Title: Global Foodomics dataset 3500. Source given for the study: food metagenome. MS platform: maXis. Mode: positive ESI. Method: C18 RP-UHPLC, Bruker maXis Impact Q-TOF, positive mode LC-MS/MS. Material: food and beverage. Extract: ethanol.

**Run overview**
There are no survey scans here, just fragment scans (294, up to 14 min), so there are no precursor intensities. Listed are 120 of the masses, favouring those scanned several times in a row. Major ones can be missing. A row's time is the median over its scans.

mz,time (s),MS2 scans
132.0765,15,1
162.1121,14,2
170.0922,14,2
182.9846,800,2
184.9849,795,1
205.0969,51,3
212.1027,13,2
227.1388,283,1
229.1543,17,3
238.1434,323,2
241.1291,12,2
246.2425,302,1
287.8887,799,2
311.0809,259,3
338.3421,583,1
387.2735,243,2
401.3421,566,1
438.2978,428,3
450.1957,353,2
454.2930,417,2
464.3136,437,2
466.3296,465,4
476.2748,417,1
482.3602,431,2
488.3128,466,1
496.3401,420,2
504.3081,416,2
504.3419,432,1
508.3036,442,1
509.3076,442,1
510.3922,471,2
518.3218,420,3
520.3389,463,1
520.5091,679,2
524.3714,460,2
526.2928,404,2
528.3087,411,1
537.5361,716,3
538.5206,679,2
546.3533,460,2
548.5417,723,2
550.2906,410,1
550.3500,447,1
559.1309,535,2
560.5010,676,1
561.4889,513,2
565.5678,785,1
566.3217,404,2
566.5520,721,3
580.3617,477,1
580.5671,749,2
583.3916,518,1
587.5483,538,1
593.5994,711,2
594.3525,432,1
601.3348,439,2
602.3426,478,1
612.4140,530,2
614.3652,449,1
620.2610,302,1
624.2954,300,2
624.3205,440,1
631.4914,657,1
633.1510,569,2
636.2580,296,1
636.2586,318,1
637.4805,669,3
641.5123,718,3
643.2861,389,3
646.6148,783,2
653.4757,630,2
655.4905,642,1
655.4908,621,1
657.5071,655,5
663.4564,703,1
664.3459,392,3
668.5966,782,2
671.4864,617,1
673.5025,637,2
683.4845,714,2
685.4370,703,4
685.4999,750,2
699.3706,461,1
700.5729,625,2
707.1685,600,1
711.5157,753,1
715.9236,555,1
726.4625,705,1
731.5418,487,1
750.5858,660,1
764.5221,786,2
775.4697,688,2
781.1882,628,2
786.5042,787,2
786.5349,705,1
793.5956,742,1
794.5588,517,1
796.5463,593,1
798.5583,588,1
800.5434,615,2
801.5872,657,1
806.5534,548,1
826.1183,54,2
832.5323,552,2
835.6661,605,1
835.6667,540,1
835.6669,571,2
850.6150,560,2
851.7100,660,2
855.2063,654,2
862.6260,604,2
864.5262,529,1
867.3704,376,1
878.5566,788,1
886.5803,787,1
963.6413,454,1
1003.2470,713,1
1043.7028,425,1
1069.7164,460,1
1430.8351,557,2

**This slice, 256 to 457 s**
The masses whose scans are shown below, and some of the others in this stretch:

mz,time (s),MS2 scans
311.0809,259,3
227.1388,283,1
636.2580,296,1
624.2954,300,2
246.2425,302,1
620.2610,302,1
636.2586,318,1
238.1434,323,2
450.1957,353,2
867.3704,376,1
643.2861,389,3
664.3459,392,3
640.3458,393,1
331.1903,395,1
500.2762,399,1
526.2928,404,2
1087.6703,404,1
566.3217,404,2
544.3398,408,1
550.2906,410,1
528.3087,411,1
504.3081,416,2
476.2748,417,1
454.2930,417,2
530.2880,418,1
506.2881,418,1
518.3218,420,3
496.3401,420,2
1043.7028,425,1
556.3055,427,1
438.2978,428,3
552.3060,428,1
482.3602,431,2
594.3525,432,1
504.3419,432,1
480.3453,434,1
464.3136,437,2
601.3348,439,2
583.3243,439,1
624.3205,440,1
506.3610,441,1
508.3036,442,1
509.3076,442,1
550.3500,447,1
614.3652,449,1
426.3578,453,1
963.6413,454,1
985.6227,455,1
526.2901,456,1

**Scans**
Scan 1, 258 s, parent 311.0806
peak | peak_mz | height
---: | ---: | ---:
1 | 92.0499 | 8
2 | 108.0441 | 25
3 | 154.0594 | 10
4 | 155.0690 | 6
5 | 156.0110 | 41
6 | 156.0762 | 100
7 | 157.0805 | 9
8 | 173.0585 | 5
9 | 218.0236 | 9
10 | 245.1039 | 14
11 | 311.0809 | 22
[M+H]+ of C12H14N4O4S, probably Sulfadimethoxine, COc1cc(NS(=O)(=O)c2ccc(N)cc2)nc(OC)n1. Likely class: Benzene and substituted derivatives.
Chance of each structure for C12H14N4O4S [M+H]+: Sulfadimethoxine, COc1cc(NS(=O)(=O)c2ccc(N)cc2)nc(OC)n1: 0.79; sulphamoprine, COc1cc(OC)nc(NS(=O)(=O)c2ccc(N)cc2)n1: 0.09; Sulfadoxine, COc1ncnc(NS(=O)(=O)c2ccc(N)cc2)c1OC: 0.05; not listed: 0.07
Peak assignments: 92.0499: C6H6N+ (*c1ccc(N)cc1); 108.0441: C6H6NO+; 156.0110: C6H6NO2S+ (*S(=O)(=O)c1ccc(N)cc1); 156.0762: C6H10N3O2+ (*Nc1cc(OC)nc(OC)n1); 218.0236: C6H8N3O4S+ (*S(=O)(=O)Nc1cc(OC)nc(OC)n1); 245.1039: C12H13N4O2+ loss of H2O2S; 311.0809: C12H15N4O4S+ (precursor)

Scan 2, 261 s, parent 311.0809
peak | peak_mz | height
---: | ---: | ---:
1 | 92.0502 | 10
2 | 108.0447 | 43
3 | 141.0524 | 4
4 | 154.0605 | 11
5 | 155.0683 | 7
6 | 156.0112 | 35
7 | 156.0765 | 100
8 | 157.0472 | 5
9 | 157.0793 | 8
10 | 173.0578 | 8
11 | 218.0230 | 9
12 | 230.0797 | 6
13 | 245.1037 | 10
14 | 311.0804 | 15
[M+H]+ of C12H14N4O4S, probably Sulfadimethoxine, COc1cc(NS(=O)(=O)c2ccc(N)cc2)nc(OC)n1.
Chance of each structure for C12H14N4O4S [M+H]+: Sulfadimethoxine, COc1cc(NS(=O)(=O)c2ccc(N)cc2)nc(OC)n1: 0.79; sulphamoprine, COc1cc(OC)nc(NS(=O)(=O)c2ccc(N)cc2)n1: 0.09; Sulfadoxine, COc1ncnc(NS(=O)(=O)c2ccc(N)cc2)c1OC: 0.05; not listed: 0.07
Peak assignments: 92.0502: C6H6N+ (*c1ccc(N)cc1); 108.0447: C6H6NO+; 154.0605: C6H8N3O2+ (*Nc1cc(OC)nc(OC)n1); 156.0112: C6H6NO2S+ (*S(=O)(=O)c1ccc(N)cc1); 156.0765: C6H10N3O2+ (*Nc1cc(OC)nc(OC)n1); 218.0230: C6H8N3O4S+ (*S(=O)(=O)Nc1cc(OC)nc(OC)n1); 245.1037: C12H13N4O2+ loss of H2O2S; 311.0804: C12H15N4O4S+ (precursor)

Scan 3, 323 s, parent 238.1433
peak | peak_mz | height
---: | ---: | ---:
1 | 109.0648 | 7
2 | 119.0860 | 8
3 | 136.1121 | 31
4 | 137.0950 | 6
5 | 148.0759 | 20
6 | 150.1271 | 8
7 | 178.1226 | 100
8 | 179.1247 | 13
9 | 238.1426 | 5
C13H20NO3+; most likely C13H19NO3 as [M+H]+. No structure assigned.
Peak assignments: 109.0648: C7H9O+; 119.0860: C9H11+; 136.1121: C9H14N+; 148.0759: C9H10NO+ loss of C4H10O2; 150.1271: C10H16N+ loss of C3H4O3; 178.1226: C11H16NO+ loss of C2H4O2; 238.1426: C13H20NO3+ (precursor)

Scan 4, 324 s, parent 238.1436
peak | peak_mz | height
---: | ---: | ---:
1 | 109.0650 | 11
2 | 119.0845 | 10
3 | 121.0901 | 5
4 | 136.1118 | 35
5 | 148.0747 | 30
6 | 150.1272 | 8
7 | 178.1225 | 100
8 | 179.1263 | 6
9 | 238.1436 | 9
C13H20NO3+; most likely C13H19NO3 as [M+H]+. No structure assigned.
Peak assignments: 109.0650: C7H9O+; 136.1118: C9H14N+; 148.0747: C9H10NO+ loss of C4H10O2; 150.1272: C10H16N+ loss of C3H4O3; 178.1225: C11H16NO+ loss of C2H4O2; 238.1436: C13H20NO3+ (precursor)

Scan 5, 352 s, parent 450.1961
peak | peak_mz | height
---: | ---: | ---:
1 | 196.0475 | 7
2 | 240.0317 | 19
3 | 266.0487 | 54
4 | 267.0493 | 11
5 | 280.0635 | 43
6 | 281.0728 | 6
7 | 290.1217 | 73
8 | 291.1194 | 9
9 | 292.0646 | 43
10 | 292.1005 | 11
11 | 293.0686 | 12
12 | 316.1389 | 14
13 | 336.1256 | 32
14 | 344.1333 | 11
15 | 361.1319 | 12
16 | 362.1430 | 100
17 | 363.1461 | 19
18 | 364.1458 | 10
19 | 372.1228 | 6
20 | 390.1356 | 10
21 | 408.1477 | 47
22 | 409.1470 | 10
Ion formula probably C23H32NO6S+.
Peak assignments: 240.0317: C10H10NO4S+; 266.0487: C12H12NO4S+; 280.0635: C13H14NO4S+; 290.1217: C16H20NO2S+; 291.1194: C20H19S+; 292.0646: C14H14NO4S+; 292.1005: C15H18NO3S+; 336.1256: C17H22NO4S+; 362.1430: C19H24NO4S+ loss of C4H8O2; 390.1356: C20H24NO5S+ loss of C3H8O; 408.1477: C20H26NO6S+ loss of C3H6

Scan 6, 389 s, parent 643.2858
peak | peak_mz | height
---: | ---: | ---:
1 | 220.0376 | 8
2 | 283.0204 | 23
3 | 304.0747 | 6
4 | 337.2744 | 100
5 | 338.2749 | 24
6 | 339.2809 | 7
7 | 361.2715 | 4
C29H49NaO12P+; most likely C29H49O12P as [M+Na]+. No structure assigned. A better scan would help confirm this.
Peak assignments: 337.2744: C21H37O3+; 361.2715: C21H38NaO3+

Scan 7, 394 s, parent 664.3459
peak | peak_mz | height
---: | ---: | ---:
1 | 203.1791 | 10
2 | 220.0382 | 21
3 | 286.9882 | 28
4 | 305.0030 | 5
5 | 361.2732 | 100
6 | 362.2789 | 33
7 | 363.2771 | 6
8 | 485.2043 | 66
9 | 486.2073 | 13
C31H55NO12P+; most likely C31H54NO12P as [M+H]+. No structure assigned. A better scan would help confirm this.
Chance of each structure for C31H54NO12P [M+H]+: CCCCCC=CCC=CCC=CCC=CCCCC(=O)OC(CO)COP(=O)(O)OCCNCC1(O)OCC(O)C(O)C1O (in silico): 0.10; CCCCCC=CCC=CCC=CCC=CCCCC(=O)OCC(O)COP(=O)(O)OCCNCC1(O)OCC(O)C(O)C1O (in silico): 0.03; not listed: 0.87
Peak assignments: 203.1791: C15H23+; 361.2732: C23H37O3+

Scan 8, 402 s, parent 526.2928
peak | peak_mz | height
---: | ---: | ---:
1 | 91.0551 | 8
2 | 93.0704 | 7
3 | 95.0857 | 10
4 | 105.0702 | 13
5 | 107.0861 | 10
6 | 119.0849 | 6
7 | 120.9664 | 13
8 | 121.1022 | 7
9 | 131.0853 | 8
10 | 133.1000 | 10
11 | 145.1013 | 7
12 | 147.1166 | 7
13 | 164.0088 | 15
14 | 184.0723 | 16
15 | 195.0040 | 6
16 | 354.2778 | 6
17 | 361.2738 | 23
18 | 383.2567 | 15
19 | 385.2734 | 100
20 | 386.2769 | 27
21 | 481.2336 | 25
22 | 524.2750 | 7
Composition C27H45NO7P+; not identified further.
Peak assignments: 91.0551: C7H7+; 93.0704: C7H9+; 95.0857: C7H11+; 105.0702: C8H9+; 107.0861: C8H11+; 119.0849: C9H11+; 131.0853: C10H11+; 145.1013: C11H13+; 147.1166: C11H15+; 361.2738: C23H37O3+; 385.2734: C25H37O3+; 481.2336: C25H38O7P+ loss of C2H7N

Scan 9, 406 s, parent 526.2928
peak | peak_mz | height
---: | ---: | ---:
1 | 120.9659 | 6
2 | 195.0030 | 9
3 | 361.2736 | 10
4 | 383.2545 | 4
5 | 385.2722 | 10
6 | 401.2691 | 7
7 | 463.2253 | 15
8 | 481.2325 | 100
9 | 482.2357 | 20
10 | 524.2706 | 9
Composition C27H45NO7P+; not identified further. A better scan would help confirm this.

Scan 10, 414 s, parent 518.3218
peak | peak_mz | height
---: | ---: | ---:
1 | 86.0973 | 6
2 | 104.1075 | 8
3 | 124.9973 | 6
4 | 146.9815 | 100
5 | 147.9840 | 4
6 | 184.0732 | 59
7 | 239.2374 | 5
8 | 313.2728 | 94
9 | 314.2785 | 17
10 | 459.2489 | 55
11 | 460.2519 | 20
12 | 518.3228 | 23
Probably LPC 16:0, C24H50NO7P, as [M+Na]+.
Peak assignments: 86.0973: C5H12N+; 104.1075: C5H14NO+; 146.9815: C2H5NaO4P+; 239.2374: C16H31O+; 313.2728: C19H37O3+; 459.2489: C21H41NaO7P+ loss of C3H9N; 518.3228: C24H50NNaO7P+ (precursor)

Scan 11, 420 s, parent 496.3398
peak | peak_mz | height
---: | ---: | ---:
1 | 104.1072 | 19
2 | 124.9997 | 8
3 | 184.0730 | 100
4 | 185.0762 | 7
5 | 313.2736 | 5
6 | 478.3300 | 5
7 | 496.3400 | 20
Comes out with scan 10, and together they fit one molecule, C24H50NO7P, as [M+Na]+ there and [M+H]+ here. Level 3: LPC 16:0 | C24H50NO7P | [M+H]+.
Peak assignments: 104.1072: C5H14NO+; 124.9997: C2H6O4P+; 184.0730: C5H15NO4P+; 313.2736: C19H37O3+; 478.3300: C24H49NO6P+ loss of H2O; 496.3400: C24H51NO7P+ (precursor)

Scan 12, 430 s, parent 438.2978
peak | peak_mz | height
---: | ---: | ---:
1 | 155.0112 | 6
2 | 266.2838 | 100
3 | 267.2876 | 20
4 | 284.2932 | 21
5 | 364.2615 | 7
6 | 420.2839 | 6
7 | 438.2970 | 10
Composition C21H45NO6P+; not identified further. A better scan would help confirm this.
Peak assignments: 155.0112: C3H8O5P+; 266.2838: C18H36N+; 364.2615: C18H39NO4P+ loss of C3H6O2; 438.2970: C21H45NO6P+ (precursor)

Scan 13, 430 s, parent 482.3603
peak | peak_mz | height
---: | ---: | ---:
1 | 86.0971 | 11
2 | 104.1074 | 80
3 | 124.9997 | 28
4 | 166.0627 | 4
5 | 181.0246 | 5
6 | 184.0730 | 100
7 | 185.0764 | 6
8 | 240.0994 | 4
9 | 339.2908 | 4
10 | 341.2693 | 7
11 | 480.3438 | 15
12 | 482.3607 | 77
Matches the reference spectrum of LPC O-16:0: C24H52NO6P, ion [M+H]+.
Peak assignments: 86.0971: C5H12N+; 104.1074: C5H14NO+; 124.9997: C2H6O4P+; 166.0627: C5H13NO3P+; 184.0730: C5H15NO4P+; 482.3607: C24H53NO6P+ (precursor)

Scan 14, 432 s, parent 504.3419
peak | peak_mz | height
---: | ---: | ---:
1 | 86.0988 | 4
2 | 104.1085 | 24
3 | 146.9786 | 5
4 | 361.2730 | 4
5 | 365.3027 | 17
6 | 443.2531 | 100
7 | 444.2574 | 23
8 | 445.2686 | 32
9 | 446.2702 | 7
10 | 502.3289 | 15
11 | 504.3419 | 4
Elutes with scan 13, and together they fit one molecule, C24H52NO6P, as [M+H]+ there and [M+Na]+ here. That would make the ion C24H52NNaO6P+.

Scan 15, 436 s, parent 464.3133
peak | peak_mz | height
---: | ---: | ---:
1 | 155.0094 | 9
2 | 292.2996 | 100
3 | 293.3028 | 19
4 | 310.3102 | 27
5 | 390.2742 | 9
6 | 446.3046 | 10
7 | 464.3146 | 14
A weak lead: LPE O-18:2, C23H46NO6P, [M+H]+. A better scan would help confirm this.
Peak assignments: 155.0094: C3H8O5P+; 292.2996: C20H38N+; 310.3102: C20H40NO+; 446.3046: C23H45NO5P+ loss of H2O; 464.3146: C23H47NO6P+ (precursor)

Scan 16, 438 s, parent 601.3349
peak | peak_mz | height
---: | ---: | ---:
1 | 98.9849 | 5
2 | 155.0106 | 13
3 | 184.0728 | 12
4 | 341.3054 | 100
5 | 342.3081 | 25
Probably LPI 18:0, C27H53O12P, as [M+H]+.
Peak assignments: 98.9849: H4O4P+; 155.0106: C3H8O5P+; 341.3054: C21H41O3+

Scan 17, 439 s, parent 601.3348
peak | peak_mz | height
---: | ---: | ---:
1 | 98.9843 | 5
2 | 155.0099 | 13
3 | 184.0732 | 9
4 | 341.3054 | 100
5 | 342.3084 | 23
Probably LPI 18:0, C27H53O12P, as [M+H]+.
Peak assignments: 98.9843: H4O4P+; 155.0099: C3H8O5P+; 341.3054: C21H41O3+

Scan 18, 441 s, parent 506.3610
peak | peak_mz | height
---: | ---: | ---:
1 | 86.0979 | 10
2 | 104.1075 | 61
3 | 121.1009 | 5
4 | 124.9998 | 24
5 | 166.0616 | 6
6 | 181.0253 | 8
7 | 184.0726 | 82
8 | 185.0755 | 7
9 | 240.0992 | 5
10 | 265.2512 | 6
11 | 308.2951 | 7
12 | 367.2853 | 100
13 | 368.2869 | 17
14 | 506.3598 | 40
Composition C26H53NO6P+; not identified further. Likely class: Glycerophospholipids.
Peak assignments: 104.1075: C5H14NO+; 121.1009: C9H13+; 124.9998: C2H6O4P+; 181.0253: C5H10O5P+; 184.0726: C5H15NO4P+; 240.0992: C8H19NO5P+; 308.2951: C20H38NO+; 506.3598: C26H53NO6P+ (precursor)

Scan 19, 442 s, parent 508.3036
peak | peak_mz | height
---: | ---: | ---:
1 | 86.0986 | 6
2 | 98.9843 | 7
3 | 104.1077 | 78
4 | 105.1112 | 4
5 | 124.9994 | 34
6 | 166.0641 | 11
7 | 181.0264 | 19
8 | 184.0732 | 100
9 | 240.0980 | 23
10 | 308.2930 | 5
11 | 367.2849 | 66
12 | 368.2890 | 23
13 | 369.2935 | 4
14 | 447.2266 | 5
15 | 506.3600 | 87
Composition C24H47NO8P+; not identified further.
Peak assignments: 98.9843: H4O4P+; 104.1077: C5H14NO+; 124.9994: C2H6O4P+; 166.0641: C12H8N+; 181.0264: C5H10O5P+; 184.0732: C5H15NO4P+; 240.0980: C12H16O5+•; 367.2849: C22H39O4+

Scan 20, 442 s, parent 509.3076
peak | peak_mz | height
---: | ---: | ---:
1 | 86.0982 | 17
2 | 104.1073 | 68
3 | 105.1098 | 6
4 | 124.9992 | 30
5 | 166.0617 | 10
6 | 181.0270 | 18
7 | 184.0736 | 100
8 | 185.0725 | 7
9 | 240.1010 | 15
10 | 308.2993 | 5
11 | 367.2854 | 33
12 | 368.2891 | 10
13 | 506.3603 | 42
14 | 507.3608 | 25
Ion formula probably C24H47NO8P+. What was isolated is the M+1 isotope of that ion.

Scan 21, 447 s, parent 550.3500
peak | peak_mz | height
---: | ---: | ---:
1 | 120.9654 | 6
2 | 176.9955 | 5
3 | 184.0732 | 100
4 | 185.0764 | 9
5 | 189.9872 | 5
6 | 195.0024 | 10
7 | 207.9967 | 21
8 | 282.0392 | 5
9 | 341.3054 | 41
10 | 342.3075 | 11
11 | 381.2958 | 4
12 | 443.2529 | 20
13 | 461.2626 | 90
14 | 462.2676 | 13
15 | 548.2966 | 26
Ion formula probably C27H53NO8P+. A better scan would help confirm this.

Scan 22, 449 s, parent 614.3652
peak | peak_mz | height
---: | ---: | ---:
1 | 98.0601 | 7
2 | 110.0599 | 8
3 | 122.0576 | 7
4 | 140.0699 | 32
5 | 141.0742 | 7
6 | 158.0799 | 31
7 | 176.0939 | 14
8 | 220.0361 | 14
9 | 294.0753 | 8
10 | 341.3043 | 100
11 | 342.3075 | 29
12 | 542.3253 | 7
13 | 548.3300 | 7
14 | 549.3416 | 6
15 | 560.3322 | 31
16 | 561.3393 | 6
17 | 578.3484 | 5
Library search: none. No formula scored well. Mass differences fit 3 H2O to 560.3322. Small ions: 110.0599 C6H8NO+, 98.0601 C5H8NO+.

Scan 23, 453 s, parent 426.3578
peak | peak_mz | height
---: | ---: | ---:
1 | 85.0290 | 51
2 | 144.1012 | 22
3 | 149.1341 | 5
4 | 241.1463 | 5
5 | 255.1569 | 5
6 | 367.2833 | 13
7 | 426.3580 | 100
Level 3: CAR 18:1 | C25H47NO4 | [M+H]+.
Peak assignments: 85.0290: C4H5O2+; 144.1012: C7H14NO2+; 367.2833: C22H39O4+ loss of C3H9N; 426.3580: C25H48NO4+ (precursor)

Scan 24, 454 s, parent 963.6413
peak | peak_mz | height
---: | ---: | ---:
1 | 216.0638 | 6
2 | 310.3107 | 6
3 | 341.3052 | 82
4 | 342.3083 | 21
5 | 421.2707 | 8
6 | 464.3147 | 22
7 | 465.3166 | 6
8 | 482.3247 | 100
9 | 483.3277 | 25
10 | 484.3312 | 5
Composition C46H97N2O14P2+; not identified further.
Peak assignments: 216.0638: C5H15NO6P+; 310.3107: C20H40NO+; 341.3052: C21H41O3+

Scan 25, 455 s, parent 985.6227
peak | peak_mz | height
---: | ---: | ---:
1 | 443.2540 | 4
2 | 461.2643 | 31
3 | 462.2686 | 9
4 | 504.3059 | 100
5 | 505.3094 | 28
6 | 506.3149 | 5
Ion formula probably C46H96N2NaO14P2+.
Peak assignments: 504.3059: C23H48NNaO7P+

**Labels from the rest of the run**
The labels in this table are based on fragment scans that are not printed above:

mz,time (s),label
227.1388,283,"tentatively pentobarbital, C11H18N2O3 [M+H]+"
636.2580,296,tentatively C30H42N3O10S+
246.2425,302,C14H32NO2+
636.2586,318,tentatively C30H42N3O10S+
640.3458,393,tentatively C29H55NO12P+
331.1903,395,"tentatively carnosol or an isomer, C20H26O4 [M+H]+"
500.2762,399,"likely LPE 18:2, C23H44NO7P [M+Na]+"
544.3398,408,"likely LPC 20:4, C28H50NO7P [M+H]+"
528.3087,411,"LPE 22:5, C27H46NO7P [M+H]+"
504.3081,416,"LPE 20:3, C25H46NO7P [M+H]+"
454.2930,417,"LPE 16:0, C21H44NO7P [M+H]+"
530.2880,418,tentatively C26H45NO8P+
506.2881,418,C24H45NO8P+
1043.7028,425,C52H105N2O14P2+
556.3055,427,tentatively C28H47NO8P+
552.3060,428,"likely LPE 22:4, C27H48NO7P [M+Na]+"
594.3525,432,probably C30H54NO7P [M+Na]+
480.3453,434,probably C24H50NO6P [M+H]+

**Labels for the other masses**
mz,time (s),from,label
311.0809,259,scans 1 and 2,"likely Sulfadimethoxine, C12H14N4O4S [M+H]+, often an added standard"
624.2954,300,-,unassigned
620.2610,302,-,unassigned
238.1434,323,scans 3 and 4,probably C13H19NO3 [M+H]+
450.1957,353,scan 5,tentatively C23H32NO6S+
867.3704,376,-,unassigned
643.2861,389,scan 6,probably C29H49O12P [M+Na]+
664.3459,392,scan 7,probably C31H54NO12P [M+H]+
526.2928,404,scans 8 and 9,C27H45NO7P+
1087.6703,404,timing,probably [2M+H]+ of the molecule that gives 544.3398 (likely LPC 20:4)
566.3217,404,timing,probably [M+Na]+ of the molecule that gives 544.3398 (likely LPC 20:4)
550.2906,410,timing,probably [M+Na]+ of the molecule that gives 528.3087 (LPE 22:5)
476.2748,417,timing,probably [M+Na]+ of the molecule that gives 454.2930 (LPE 16:0)
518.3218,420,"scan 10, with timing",probably [M+Na]+ of the molecule that gives 496.3401 (LPC 16:0)
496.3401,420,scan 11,"LPC 16:0, C24H50NO7P [M+H]+"
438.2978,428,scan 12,probably C21H45NO6P+
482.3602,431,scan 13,"putatively LPC O-16:0, C24H52NO6P [M+H]+"
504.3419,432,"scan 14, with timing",probably [M+Na]+ of the molecule that gives 482.3602 (putatively LPC O-16:0)
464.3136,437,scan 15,"tentatively LPE O-18:2, C23H46NO6P [M+H]+"
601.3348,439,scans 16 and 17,"likely LPI 18:0, C27H53O12P [M+H]+"
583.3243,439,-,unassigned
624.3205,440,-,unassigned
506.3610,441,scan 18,C26H53NO6P+
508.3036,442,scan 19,C24H47NO8P+
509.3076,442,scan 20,perhaps an isotope peak of C24H47NO8P+
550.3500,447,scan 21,tentatively C27H53NO8P+
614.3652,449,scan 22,unassigned
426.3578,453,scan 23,"CAR 18:1, C25H47NO4 [M+H]+"
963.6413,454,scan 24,C46H97N2O14P2+
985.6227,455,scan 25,tentatively C46H96N2NaO14P2+
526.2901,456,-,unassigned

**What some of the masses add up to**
- At 408 s, 3 masses probably come from one molecule, likely LPC 20:4 (C28H50NO7P): 544.3398 [M+H]+, 566.3217 [M+Na]+ and 1087.6703 [2M+H]+.
- At 411 s, 2 masses probably come from one molecule, LPE 22:5 (C27H46NO7P): 528.3087 [M+H]+ and 550.2906 [M+Na]+.
- At 417 s, 2 masses probably come from one molecule, LPE 16:0 (C21H44NO7P): 454.2930 [M+H]+ and 476.2748 [M+Na]+.
- At 420 s, 2 masses probably come from one molecule, LPC 16:0 (C24H50NO7P): 496.3401 [M+H]+ and 518.3218 [M+Na]+.
- At 431 s, 2 masses probably come from one molecule, putatively LPC O-16:0 (C24H52NO6P): 482.3602 [M+H]+ and 504.3419 [M+Na]+.